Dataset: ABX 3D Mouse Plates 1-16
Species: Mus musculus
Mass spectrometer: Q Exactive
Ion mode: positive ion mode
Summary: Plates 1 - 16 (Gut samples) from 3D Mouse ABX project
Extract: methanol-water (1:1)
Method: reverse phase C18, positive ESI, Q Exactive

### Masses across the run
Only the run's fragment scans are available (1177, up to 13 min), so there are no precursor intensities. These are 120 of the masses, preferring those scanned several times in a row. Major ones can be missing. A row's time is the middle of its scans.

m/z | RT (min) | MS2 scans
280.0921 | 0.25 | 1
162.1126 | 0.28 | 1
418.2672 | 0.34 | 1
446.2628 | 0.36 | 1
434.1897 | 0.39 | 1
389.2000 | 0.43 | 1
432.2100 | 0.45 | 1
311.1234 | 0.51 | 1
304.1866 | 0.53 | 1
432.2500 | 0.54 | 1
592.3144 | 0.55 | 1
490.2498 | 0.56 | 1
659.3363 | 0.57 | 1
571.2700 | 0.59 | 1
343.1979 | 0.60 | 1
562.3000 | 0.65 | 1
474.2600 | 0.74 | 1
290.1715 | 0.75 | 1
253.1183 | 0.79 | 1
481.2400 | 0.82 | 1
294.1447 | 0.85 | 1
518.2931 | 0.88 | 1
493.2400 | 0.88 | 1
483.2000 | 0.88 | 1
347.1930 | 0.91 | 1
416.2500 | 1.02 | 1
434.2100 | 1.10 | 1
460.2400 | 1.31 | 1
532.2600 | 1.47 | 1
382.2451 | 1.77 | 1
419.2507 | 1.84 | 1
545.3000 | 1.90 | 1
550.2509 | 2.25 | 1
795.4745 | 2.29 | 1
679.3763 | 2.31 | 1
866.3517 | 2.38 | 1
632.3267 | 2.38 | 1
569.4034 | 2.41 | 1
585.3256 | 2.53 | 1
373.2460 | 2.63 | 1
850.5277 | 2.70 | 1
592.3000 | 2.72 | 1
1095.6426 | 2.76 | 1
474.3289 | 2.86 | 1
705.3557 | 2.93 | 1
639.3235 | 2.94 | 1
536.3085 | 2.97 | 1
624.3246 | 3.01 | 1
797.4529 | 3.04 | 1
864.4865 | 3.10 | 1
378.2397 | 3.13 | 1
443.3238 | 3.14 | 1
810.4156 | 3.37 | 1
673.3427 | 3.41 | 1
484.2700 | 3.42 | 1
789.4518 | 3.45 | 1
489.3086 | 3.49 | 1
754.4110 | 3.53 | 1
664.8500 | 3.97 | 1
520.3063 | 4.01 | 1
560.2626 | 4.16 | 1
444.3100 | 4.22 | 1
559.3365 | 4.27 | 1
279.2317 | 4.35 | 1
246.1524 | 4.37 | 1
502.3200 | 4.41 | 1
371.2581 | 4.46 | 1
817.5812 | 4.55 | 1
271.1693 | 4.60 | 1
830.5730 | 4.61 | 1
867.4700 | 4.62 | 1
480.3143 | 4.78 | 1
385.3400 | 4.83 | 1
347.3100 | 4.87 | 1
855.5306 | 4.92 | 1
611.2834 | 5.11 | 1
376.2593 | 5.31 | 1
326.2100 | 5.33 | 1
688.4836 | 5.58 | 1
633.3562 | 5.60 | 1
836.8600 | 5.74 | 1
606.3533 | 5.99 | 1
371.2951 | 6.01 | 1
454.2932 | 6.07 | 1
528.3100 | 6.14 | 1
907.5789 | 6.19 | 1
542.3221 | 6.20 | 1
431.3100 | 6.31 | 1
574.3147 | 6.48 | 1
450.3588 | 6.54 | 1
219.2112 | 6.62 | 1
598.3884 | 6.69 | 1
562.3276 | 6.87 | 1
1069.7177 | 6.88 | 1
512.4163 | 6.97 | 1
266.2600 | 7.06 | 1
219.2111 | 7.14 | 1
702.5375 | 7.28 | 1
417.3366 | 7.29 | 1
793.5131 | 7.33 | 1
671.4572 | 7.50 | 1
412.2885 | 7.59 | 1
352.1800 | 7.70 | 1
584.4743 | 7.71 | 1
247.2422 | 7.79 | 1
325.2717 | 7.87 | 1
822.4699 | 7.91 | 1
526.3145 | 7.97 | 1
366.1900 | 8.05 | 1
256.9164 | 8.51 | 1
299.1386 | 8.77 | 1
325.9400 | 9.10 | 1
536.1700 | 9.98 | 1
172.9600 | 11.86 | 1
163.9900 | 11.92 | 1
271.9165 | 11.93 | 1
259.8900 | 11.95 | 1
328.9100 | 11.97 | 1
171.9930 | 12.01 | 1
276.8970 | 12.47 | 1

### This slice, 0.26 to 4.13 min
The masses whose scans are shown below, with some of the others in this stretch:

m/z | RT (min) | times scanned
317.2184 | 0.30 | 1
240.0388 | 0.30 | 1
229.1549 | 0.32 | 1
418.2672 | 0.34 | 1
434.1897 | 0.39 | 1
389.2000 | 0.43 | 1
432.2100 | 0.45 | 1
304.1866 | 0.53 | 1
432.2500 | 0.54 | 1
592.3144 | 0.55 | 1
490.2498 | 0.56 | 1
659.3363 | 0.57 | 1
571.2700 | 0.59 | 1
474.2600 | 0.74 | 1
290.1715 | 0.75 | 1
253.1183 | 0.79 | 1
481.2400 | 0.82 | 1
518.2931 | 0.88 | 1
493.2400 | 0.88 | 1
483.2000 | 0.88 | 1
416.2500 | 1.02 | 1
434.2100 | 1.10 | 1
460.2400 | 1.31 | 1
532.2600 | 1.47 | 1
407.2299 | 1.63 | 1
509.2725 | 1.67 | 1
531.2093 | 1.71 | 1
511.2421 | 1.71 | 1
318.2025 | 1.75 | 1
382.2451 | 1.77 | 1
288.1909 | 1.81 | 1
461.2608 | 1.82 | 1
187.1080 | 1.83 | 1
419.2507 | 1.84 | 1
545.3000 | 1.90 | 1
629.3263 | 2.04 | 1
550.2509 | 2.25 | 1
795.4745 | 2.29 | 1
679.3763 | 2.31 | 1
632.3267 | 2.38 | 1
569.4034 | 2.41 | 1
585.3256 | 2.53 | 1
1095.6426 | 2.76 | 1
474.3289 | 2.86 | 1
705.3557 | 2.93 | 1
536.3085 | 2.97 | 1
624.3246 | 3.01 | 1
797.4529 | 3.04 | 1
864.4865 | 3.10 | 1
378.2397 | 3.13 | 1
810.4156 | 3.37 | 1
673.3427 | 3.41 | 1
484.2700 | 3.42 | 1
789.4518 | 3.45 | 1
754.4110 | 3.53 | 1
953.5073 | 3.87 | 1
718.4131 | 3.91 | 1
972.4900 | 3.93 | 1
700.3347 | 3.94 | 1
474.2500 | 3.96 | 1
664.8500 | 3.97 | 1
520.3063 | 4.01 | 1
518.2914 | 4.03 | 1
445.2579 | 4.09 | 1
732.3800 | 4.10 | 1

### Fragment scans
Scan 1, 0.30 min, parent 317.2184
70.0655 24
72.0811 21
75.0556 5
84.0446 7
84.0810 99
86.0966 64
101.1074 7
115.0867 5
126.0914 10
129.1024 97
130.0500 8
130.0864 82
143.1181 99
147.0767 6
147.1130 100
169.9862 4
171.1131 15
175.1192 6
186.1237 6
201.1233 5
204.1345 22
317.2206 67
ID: Likely formula C14H28N4O4 ([M+H]+, ion C14H29N4O4+). (p = 1.00). Class: Polypeptides.
Peak formulas, by exact mass:
317.2206 C14H29N4O4+ precursor
204.1345 C8H18N3O3+ (loss of C6H11NO)
201.1233 C9H17N2O3+ (loss of C5H12N2O)
186.1237 C8H16N3O2+ (loss of C6H13NO2)
175.1192 C6H15N4O2+ (loss of C8H14O2)
171.1131 C8H15N2O2+ (loss of C6H14N2O2)
147.1130 C6H15N2O2+ (loss of C8H14N2O2)
147.0767 C5H11N2O3+ (loss of C9H18N2O)
143.1181 C7H15N2O+ (loss of C7H14N2O3)
130.0864 C6H12NO2+ (loss of C8H17N3O2)
130.0500 C5H8NO3+ (loss of C9H21N3O)
129.1024 C6H13N2O+ (loss of C8H16N2O3)
126.0914 C7H12NO+ (loss of C7H17N3O3)
115.0867 C5H11N2O+
101.1074 C5H13N2+
86.0966 C5H12N+
84.0810 C5H10N+
84.0446 C4H6NO+
75.0556 C2H7N2O+
72.0811 C4H10N+
70.0655 C4H8N+
Chance of each structure for C14H28N4O4 [M+H]+:
leucylglycyllysine, CC(C)CC(N)C(=O)NCC(=O)NC(CCCCN)C(=O)O 9%
isoleucylglycyllysine, CCC(C)C(N)C(=O)NCC(=O)NC(CCCCN)C(=O)O 7%
glycylisoleucyllysine, CCC(C)C(NC(=O)CN)C(=O)NC(CCCCN)C(=O)O 4%
other 80%

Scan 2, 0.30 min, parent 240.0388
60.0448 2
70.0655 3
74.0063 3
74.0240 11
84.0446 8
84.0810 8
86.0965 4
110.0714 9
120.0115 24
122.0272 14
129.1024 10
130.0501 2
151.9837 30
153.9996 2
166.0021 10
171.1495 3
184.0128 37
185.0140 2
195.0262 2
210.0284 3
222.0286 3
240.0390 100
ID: Best ion formula, uncertain: C5H16KNO5P+. This ion alone may not settle the call.

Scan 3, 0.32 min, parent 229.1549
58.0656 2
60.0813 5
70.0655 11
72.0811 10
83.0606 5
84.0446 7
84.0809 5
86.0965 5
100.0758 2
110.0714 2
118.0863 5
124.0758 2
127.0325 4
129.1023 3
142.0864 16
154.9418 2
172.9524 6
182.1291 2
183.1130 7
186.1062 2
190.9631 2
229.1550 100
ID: [M]+ of C11H21N2O3, probably Tmap, CC(C(=O)N1CCCC1C(=O)[O-])[N+](C)(C)C. (p = 0.71). Class: Carboxylic acids and derivatives.
Peak formulas, by exact mass:
229.1550 C11H21N2O3+ precursor
183.1130 C9H15N2O2+ (loss of C2H6O)
142.0864 C7H12NO2+ (loss of C4H9NO)
129.1023 C6H13N2O+ (loss of C5H8O2)
124.0758 C7H10NO+ (loss of C4H11NO2)
118.0863 C5H12NO2+ (loss of C6H9NO)
100.0758 C5H10NO+ (loss of C6H11NO2)
86.0965 C5H12N+ (loss of C6H9NO3)
84.0809 C5H10N+ (loss of C6H11NO3)
84.0446 C4H6NO+ (loss of C7H15NO2)
83.0606 C4H7N2+ (loss of C7H14O3)
72.0811 C4H10N+ (loss of C7H11NO3)
70.0655 C4H8N+ pyrrolinium (proline/pyrrolidine immonium)
60.0813 C3H10N+ protonated trimethylamine
58.0656 C3H8N+ (loss of C8H13NO3)
Chance of each structure for C11H20N2O3 [M]+:
Tmap, CC(C(=O)N1CCCC1C(=O)[O-])[N+](C)(C)C 71%
other 29%

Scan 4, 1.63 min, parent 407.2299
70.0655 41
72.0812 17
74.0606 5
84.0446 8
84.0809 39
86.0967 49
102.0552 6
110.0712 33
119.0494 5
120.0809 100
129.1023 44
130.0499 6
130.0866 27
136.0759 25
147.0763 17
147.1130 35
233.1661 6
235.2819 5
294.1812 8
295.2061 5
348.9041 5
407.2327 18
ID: Likely formula C20H30N4O5 ([M+H]+, ion C20H31N4O5+). (p = 0.92).
Peak formulas, by exact mass:
407.2327 C20H31N4O5+ precursor
294.1812 C15H24N3O3+ (loss of C5H7NO2)
233.1661 C14H21N2O+ (loss of C6H10N2O4)
147.1130 C6H15N2O2+
147.0763 C5H11N2O3+
136.0759 C8H10NO+
130.0866 C6H12NO2+
130.0499 C5H8NO3+
129.1023 C6H13N2O+
120.0809 C8H10N+
119.0494 C8H7O+
110.0712 C5H8N3+
102.0552 C4H8NO2+
86.0967 C5H12N+
84.0809 C5H10N+
84.0446 C4H6NO+
74.0606 C3H8NO+
72.0812 C4H10N+
70.0655 C4H8N+
Chance of each structure for C20H30N4O5 [M+H]+:
CC(=O)NC(C)C(=O)NC(Cc1ccccc1)C(=O)NC(CCCCN)C(=O)O (in silico) 18%
NCCCCC(NC(=O)C(Cc1ccccc1)NC(=O)C1CC(O)CN1)C(=O)O (in silico) 3%
other 79%

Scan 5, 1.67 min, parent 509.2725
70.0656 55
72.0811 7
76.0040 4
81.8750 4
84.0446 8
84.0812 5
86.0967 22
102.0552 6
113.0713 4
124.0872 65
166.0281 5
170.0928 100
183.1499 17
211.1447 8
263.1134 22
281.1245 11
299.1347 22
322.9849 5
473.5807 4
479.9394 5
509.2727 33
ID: Likely formula C23H36N6O7 ([M+H]+, ion C23H37N6O7+). (p = 0.93). Class: Polypeptides.
Peak formulas, by exact mass:
509.2727 C23H37N6O7+ precursor
299.1347 C12H19N4O5+
281.1245 C12H17N4O4+
211.1447 C11H19N2O2+
183.1499 C10H19N2O+
170.0928 C7H12N3O2+
124.0872 C6H10N3+
113.0713 C5H9N2O+
102.0552 C4H8NO2+
86.0967 C5H12N+
84.0812 C5H10N+
84.0446 C4H6NO+
76.0040 CH2NO3+
72.0811 C4H10N+
70.0656 C4H8N+
Chance of each structure for C23H36N6O7 [M+H]+:
CCC(C)C(NC(=O)C1CCCN1)C(=O)NC(CCC(=O)O)C(=O)NC(Cc1cn(C)cn1)C(=O)O (in silico) 16%
CC(C)CC(NC(=O)C1CCCN1)C(=O)NC(CCC(=O)O)C(=O)NC(Cc1cn(C)cn1)C(=O)O (in silico) 5%
other 79%

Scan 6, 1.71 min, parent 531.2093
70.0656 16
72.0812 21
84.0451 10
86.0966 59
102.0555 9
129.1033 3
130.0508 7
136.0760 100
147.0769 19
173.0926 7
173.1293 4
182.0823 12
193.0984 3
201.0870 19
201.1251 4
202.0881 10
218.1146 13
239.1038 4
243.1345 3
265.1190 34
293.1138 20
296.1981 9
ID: Likely formula C25H30N4O9 ([M+H]+, ion C25H31N4O9+). (p = 0.98).
Peak formulas, by exact mass:
296.1981 C15H26N3O3+
293.1138 C14H17N2O5+
265.1190 C13H17N2O4+
218.1146 C8H16N3O4+
201.0870 C8H13N2O4+
182.0823 C9H12NO3+
173.0926 C7H13N2O3+
147.0769 C5H11N2O3+
136.0760 C8H10NO+
130.0508 C5H8NO3+
102.0555 C4H8NO2+
86.0966 C5H12N+
84.0451 C4H6NO+
72.0812 C4H10N+
70.0656 C4H8N+
Chance of each structure for C25H30N4O9 [M+H]+:
NC(Cc1ccc(O)cc1)C(=O)NC(CCC(=O)O)C(=O)NCC(=O)NC(Cc1ccc(O)cc1)C(=O)O (in silico) 21%
other 79%

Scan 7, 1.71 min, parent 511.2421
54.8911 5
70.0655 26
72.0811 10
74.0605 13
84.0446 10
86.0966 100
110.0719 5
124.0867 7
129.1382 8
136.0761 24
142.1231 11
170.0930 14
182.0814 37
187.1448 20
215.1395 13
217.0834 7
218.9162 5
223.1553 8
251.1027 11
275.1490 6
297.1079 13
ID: Likely formula C23H34N4O9 ([M+H]+, ion C23H35N4O9+). (p = 0.96). Class: Polypeptides.
Peak formulas, by exact mass:
297.1079 C13H17N2O6+
275.1490 C13H23O6+
251.1027 C12H15N2O4+
215.1395 C10H19N2O3+
187.1448 C9H19N2O2+
182.0814 C9H12NO3+
170.0930 C7H12N3O2+
142.1231 C8H16NO+
136.0761 C8H10NO+
129.1382 C7H17N2+
124.0867 C6H10N3+
110.0719 C5H8N3+
86.0966 C5H12N+
84.0446 C4H6NO+
74.0605 C3H8NO+
72.0811 C4H10N+
70.0655 C4H8N+
Chance of each structure for C23H34N4O9 [M+H]+:
CC(C)CC(N)C(=O)NC(C(=O)NC(CC(=O)O)C(=O)NC(Cc1ccc(O)cc1)C(=O)O)C(C)O (in silico) 14%
CCC(C)C(N)C(=O)NC(C(=O)NC(CC(=O)O)C(=O)NC(Cc1ccc(O)cc1)C(=O)O)C(C)O (in silico) 5%
other 81%

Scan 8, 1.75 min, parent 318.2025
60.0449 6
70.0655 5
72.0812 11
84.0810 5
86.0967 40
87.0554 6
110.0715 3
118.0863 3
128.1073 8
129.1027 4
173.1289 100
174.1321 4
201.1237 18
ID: Likely formula C14H27N3O5 ([M+H]+, ion C14H28N3O5+). (p = 0.99). Class: Carboxylic acids and derivatives.
Peak formulas, by exact mass:
201.1237 C9H17N2O3+ (loss of C5H11NO2)
173.1289 C8H17N2O2+ (loss of C6H11NO3)
128.1073 C7H14NO+ (loss of C7H14N2O4)
87.0554 C3H7N2O+
86.0967 C5H12N+
84.0810 C5H10N+
72.0812 C4H10N+
70.0655 C4H8N+
60.0449 C2H6NO+
Chance of each structure for C14H27N3O5 [M+H]+:
Ser-Ile-Val, CCC(C)C(NC(=O)C(N)CO)C(=O)NC(C(=O)O)C(C)C 35%
Ser-Leu-Val, CC(C)CC(NC(=O)C(N)CO)C(=O)NC(C(=O)O)C(C)C 11%
other 54%

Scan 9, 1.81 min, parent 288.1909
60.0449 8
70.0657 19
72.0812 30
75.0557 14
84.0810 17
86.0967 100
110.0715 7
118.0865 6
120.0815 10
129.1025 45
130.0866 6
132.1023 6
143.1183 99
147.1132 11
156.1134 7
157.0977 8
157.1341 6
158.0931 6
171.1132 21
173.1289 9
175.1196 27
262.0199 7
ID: Likely formula C13H25N3O4 ([M+H]+, ion C13H26N3O4+). (p = 0.94).
Peak formulas, by exact mass:
173.1289 C8H17N2O2+ (loss of C5H9NO2)
171.1132 C8H15N2O2+ (loss of C5H11NO2)
158.0931 C6H12N3O2+ (loss of C7H14O2)
157.1341 C8H17N2O+ (loss of C5H9NO3)
157.0977 C7H13N2O2+ (loss of C6H13NO2)
156.1134 C7H14N3O+ (loss of C6H12O3)
147.1132 C6H15N2O2+ (loss of C7H11NO2)
143.1183 C7H15N2O+ (loss of C6H11NO3)
132.1023 C6H14NO2+ (loss of C7H12N2O2)
130.0866 C6H12NO2+ (loss of C7H14N2O2)
129.1025 C6H13N2O+ (loss of C7H13NO3)
120.0815 C8H10N+
118.0865 C5H12NO2+ (loss of C8H14N2O2)
110.0715 C5H8N3+ (loss of C8H18O4)
86.0967 C5H12N+
84.0810 C5H10N+
75.0557 C2H7N2O+
72.0812 C4H10N+
70.0657 C4H8N+
60.0449 C2H6NO+

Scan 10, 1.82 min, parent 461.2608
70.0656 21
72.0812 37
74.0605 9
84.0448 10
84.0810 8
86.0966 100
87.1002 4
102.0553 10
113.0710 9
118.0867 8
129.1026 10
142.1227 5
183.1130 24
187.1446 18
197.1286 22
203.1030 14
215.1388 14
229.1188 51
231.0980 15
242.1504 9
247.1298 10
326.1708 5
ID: Likely formula C20H36N4O8 ([M+H]+, ion C20H37N4O8+). (p = 0.95).
Peak formulas, by exact mass:
326.1708 C15H24N3O5+ (loss of C5H13NO3)
247.1298 C10H19N2O5+
242.1504 C11H20N3O3+
231.0980 C9H15N2O5+
229.1188 C10H17N2O4+
215.1388 C10H19N2O3+
203.1030 C8H15N2O4+
197.1286 C10H17N2O2+
187.1446 C9H19N2O2+
183.1130 C9H15N2O2+
142.1227 C8H16NO+
129.1026 C6H13N2O+
118.0867 C5H12NO2+
113.0710 C5H9N2O+
102.0553 C4H8NO2+
86.0966 C5H12N+
84.0810 C5H10N+
84.0448 C4H6NO+
74.0605 C3H8NO+
72.0812 C4H10N+
70.0656 C4H8N+

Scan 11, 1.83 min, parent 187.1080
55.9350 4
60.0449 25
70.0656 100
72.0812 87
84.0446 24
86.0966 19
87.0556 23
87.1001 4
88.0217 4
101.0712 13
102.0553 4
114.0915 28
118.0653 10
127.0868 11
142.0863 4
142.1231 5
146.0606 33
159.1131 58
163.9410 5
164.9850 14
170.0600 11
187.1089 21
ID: Composition C8H15N2O3+; not identified further. (p = 0.98).
Peak formulas, by exact mass:
187.1089 C8H15N2O3+ precursor
159.1131 C7H15N2O2+ (loss of CO)
142.0863 C7H12NO2+ (loss of CH3NO)
127.0868 C6H11N2O+ (loss of C2H4O2)
114.0915 C6H12NO+ (loss of C2H3NO2)
101.0712 C4H9N2O+ (loss of C4H6O2)
87.0556 C3H7N2O+ (loss of C5H8O2)
86.0966 C5H12N+ (loss of C3H3NO3)
84.0446 C4H6NO+ (loss of C4H9NO2)
72.0812 C4H10N+ (loss of C4H5NO3)
70.0656 C4H8N+ (loss of C4H7NO3)
60.0449 C2H6NO+ (loss of C6H9NO2)
Chance of each structure for C8H14N2O3 [M+H]+:
3-(hydroxymethyl)-6-propan-2-ylpiperazine-2,5-dione, CC(C)C1NC(=O)C(CO)NC1=O 26%
other 74%

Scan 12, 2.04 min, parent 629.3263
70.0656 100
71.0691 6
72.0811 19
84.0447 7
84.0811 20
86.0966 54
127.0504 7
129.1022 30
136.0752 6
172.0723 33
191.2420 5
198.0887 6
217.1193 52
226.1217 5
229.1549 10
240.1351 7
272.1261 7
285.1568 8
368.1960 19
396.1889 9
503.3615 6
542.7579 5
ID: Likely formula C29H46N6O8 ([M+Na]+, ion C29H46N6NaO8+). (p = 0.86). Class: Polypeptides. This ion alone may not settle the call.
Peak formulas, by exact mass:
272.1261 C14H19NNaO3+
240.1351 C11H18N3O3+
229.1549 C11H21N2O3+
172.0723 C6H10N3O3+
136.0752 C8H10NO+
129.1022 C6H13N2O+
127.0504 C5H7N2O2+
86.0966 C5H12N+
84.0811 C5H10N+
84.0447 C4H6NO+
72.0811 C4H10N+
70.0656 C4H8N+

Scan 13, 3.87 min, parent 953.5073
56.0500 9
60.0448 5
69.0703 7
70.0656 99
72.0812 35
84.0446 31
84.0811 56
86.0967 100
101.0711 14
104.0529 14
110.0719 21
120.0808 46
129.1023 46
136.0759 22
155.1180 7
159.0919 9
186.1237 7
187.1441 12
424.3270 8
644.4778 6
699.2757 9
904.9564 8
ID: Likely formula C44H70N10O12 ([M+Na]+, ion C44H70N10NaO12+). This ion alone may not settle the call. (p = 0.73).
Peak formulas, by exact mass:
699.2757 C31H39N8O11+
187.1441 C9H19N2O2+
186.1237 C8H16N3O2+
159.0919 C10H11N2+
155.1180 C8H15N2O+
136.0759 C8H10NO+
129.1023 C6H13N2O+
120.0808 C8H10N+
110.0719 C5H8N3+
101.0711 C4H9N2O+
86.0967 C5H12N+
84.0811 C5H10N+
84.0446 C4H6NO+
72.0812 C4H10N+
70.0656 C4H8N+
69.0703 C5H9+
60.0448 C2H6NO+
56.0500 C3H6N+

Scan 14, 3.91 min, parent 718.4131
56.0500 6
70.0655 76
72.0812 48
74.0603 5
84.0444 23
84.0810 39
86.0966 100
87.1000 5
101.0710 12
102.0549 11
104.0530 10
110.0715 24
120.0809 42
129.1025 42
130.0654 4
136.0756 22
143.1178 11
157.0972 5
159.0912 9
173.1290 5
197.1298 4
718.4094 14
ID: Best ion formula, uncertain: C35H56N7O9+. This ion alone may not settle the call. (p = 0.82).
Peak formulas, by exact mass:
718.4094 C35H56N7O9+ precursor
197.1298 C10H17N2O2+
173.1290 C8H17N2O2+
159.0912 C10H11N2+
157.0972 C7H13N2O2+
143.1178 C7H15N2O+
136.0756 C8H10NO+
130.0654 C9H8N+
129.1025 C6H13N2O+
120.0809 C8H10N+
110.0715 C5H8N3+
102.0549 C4H8NO2+
101.0710 C4H9N2O+
86.0966 C5H12N+
84.0810 C5H10N+
84.0444 C4H6NO+
74.0603 C3H8NO+
72.0812 C4H10N+
70.0655 C4H8N+
56.0500 C3H6N+

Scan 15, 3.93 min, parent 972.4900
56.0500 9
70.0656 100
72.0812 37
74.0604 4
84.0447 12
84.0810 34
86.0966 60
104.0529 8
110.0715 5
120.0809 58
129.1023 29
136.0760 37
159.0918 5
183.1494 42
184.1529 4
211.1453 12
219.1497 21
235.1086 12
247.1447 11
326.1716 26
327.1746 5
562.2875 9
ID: Best ion formula, uncertain: C50H67N8O12+. The selected precursor is its M+1 isotope peak. (p = 0.73)

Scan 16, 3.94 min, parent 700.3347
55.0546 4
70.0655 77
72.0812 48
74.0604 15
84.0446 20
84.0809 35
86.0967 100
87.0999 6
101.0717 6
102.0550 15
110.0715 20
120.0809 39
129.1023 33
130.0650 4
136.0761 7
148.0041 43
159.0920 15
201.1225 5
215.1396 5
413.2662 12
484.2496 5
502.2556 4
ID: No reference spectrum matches. Formula: undetermined. Small ions: 159.0920 C10H11N2+, 136.0761 C8H10NO+, 129.1023 C6H13N2O+, 120.0809 C8H10N+, 110.0715 C5H8N3+, 102.0550 C4H8NO2+, 101.0717 C4H9N2O+, 86.0967 C5H12N+, 84.0809 C5H10N+, 84.0446 C4H6NO+, 74.0604 C3H8NO+, 72.0812 C4H10N+, 70.0655 C4H8N+.

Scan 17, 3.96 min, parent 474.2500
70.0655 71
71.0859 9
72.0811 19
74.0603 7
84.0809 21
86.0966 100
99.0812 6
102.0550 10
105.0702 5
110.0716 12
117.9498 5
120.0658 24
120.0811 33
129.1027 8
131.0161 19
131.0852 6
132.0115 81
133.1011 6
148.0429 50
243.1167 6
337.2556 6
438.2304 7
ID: Best ion formula, uncertain: C23H40NO7S+. This scan alone may not settle the call. (p = 0.65).
Peak formulas, by exact mass:
438.2304 C23H36NO5S+ (loss of 2 H2O)
337.2556 C21H37OS+ (loss of C2H3NO6)
243.1167 C19H15+
148.0429 C5H10NO2S+
133.1011 C10H13+
132.0115 C4H6NO2S+
131.0852 C10H11+
131.0161 C5H7O2S+
120.0811 C8H10N+
120.0658 C4H10NO3+
105.0702 C8H9+
102.0550 C4H8NO2+
99.0812 C6H11O+
86.0966 C5H12N+
84.0809 C5H10N+
74.0603 C3H8NO+
72.0811 C4H10N+
71.0859 C5H11+
70.0655 C4H8N+

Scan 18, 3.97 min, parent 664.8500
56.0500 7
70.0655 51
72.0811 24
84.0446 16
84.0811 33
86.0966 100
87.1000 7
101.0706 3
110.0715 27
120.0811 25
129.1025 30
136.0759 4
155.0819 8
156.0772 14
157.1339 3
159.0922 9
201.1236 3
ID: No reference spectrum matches. Formula: undetermined. Small ions: 159.0922 C10H11N2+, 156.0772 C6H10N3O2+, 155.0819 C7H11N2O2+, 129.1025 C6H13N2O+, 120.0811 C8H10N+, 110.0715 C5H8N3+, 86.0966 C5H12N+, 84.0811 C5H10N+, 84.0446 C4H6NO+, 72.0811 C4H10N+, 70.0655 C4H8N+, 56.0500 C3H6N+.

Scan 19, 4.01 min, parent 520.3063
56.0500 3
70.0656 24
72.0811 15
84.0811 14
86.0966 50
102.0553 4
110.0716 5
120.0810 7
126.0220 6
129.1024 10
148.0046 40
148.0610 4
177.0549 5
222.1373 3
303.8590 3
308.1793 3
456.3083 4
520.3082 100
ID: Best ion formula, uncertain: C27H47NNaO5S+. (p = 0.61).
Peak formulas, by exact mass:
520.3082 C27H47NNaO5S+ precursor
456.3083 C26H43NNaO4+ (loss of CH4OS)
177.0549 C10H9O3+
148.0610 C5H10NO4+
148.0046 C2H7NNaO3S+
126.0220 C2H8NO3S+
120.0810 C8H10N+
102.0553 C4H8NO2+
86.0966 C5H12N+
84.0811 C5H10N+
72.0811 C4H10N+
70.0656 C4H8N+
56.0500 C3H6N+
Chance of each structure for C27H47NO5S [M+Na]+:
O=C(CCCCCCCCCCCCCCCCCCc1ccc(O)cc1)NCCS(=O)(=O)O (in silico) 11%
CC(CCC(=O)NCCS(=O)(=O)O)C1CCC2C1(C)CCC1C3(C)CCCCC3CC(O)C12C 3%
CC1CCC2(C)C(C1)CC(O)C1C2CCC2(C)C(C(C)CCC(=O)NCCS(=O)(=O)O)CCC12 3%
other 83%

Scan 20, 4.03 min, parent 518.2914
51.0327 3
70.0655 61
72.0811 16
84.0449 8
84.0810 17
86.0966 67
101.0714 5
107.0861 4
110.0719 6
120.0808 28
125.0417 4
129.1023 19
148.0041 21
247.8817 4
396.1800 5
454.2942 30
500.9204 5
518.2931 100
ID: Best ion formula, uncertain: C27H45NNaO5S+. (p = 0.54).
Peak formulas, by exact mass:
518.2931 C27H45NNaO5S+ precursor
454.2942 C26H41NNaO4+ (loss of CH4OS)
125.0417 C7H9S+
120.0808 C8H10N+
107.0861 C8H11+
86.0966 C5H12N+
84.0810 C5H10N+
84.0449 C4H6NO+
72.0811 C4H10N+
70.0655 C4H8N+
Chance of each structure for C27H45NO5S [M+Na]+:
CC(CCC(=O)NCCS(=O)(=O)O)C1CCC2C3CCC4CC(C=O)CCC4(C)C3CCC12C (in silico) 17%
other 83%

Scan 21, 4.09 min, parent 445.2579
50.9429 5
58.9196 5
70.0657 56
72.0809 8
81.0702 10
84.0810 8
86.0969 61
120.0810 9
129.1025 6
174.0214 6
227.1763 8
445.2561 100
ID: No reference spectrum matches. Formula: undetermined. Small ions: 129.1025 C6H13N2O+, 120.0810 C8H10N+, 86.0969 C5H12N+, 84.0810 C5H10N+, 81.0702 C6H9+, 72.0809 C4H10N+, 70.0657 C4H8N+.

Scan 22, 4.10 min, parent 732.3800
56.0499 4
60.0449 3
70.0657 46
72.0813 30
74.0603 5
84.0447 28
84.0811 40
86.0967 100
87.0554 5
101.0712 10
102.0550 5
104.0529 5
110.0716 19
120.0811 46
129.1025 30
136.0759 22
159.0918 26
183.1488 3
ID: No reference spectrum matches. Formula: undetermined. Small ions: 159.0918 C10H11N2+, 136.0759 C8H10NO+, 129.1025 C6H13N2O+, 120.0811 C8H10N+, 110.0716 C5H8N3+, 102.0550 C4H8NO2+, 101.0712 C4H9N2O+, 86.0967 C5H12N+, 84.0811 C5H10N+, 84.0447 C4H6NO+, 72.0813 C4H10N+, 70.0657 C4H8N+.

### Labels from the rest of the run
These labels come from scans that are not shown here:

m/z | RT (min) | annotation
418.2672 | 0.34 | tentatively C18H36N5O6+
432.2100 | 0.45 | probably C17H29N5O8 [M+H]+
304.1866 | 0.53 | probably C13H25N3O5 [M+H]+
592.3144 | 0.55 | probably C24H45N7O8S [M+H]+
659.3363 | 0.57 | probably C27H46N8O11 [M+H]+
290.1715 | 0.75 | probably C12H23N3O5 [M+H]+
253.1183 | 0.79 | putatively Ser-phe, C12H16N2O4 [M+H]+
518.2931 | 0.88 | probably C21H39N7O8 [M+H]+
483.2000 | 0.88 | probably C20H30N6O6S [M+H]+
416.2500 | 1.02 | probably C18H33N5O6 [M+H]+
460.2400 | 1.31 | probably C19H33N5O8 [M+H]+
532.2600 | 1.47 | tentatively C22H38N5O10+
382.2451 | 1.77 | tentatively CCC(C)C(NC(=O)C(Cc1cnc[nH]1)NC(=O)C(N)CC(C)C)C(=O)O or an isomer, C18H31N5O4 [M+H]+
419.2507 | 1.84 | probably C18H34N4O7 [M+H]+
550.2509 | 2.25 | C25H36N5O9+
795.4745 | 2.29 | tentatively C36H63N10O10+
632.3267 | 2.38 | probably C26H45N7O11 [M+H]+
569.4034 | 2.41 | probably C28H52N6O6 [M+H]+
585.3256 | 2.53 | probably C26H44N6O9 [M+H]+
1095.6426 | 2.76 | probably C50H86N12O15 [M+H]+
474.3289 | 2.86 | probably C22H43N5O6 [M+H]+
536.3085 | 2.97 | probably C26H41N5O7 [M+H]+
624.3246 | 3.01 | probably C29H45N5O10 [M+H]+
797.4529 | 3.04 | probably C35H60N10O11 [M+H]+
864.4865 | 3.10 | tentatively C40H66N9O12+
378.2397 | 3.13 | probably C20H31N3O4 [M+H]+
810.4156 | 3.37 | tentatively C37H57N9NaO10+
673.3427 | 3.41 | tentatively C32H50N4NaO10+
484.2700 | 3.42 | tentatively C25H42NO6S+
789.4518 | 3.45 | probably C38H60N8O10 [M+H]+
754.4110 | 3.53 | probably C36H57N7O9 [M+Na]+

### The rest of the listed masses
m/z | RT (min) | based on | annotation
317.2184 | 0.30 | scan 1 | probably C14H28N4O4 [M+H]+
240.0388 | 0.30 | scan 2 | tentatively C5H16KNO5P+
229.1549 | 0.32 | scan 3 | likely Tmap, C11H21N2O3 [M]+
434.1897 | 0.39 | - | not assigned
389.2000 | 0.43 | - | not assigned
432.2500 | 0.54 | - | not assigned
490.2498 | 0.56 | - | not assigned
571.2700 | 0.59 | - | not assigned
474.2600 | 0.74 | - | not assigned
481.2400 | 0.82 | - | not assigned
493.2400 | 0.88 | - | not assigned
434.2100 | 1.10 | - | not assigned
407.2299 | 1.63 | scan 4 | probably C20H30N4O5 [M+H]+
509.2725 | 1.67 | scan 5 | probably C23H36N6O7 [M+H]+
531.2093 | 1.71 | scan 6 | probably C25H30N4O9 [M+H]+
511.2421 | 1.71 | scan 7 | probably C23H34N4O9 [M+H]+
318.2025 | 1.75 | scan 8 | probably C14H27N3O5 [M+H]+
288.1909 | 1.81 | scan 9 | probably C13H25N3O4 [M+H]+
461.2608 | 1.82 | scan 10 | probably C20H36N4O8 [M+H]+
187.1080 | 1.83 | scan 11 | C8H15N2O3+
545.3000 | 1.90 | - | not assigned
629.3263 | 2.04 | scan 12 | probably C29H46N6O8 [M+Na]+
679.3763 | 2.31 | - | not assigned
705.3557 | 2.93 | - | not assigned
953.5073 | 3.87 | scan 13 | probably C44H70N10O12 [M+Na]+
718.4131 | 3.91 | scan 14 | tentatively C35H56N7O9+
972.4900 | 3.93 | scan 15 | perhaps an isotope peak of C50H67N8O12+
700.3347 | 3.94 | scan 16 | not assigned
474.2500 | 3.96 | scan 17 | tentatively C23H40NO7S+
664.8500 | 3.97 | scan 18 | not assigned
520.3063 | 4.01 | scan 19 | tentatively C27H47NNaO5S+
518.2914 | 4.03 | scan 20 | tentatively C27H45NNaO5S+
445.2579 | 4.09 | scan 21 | not assigned
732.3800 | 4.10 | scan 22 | not assigned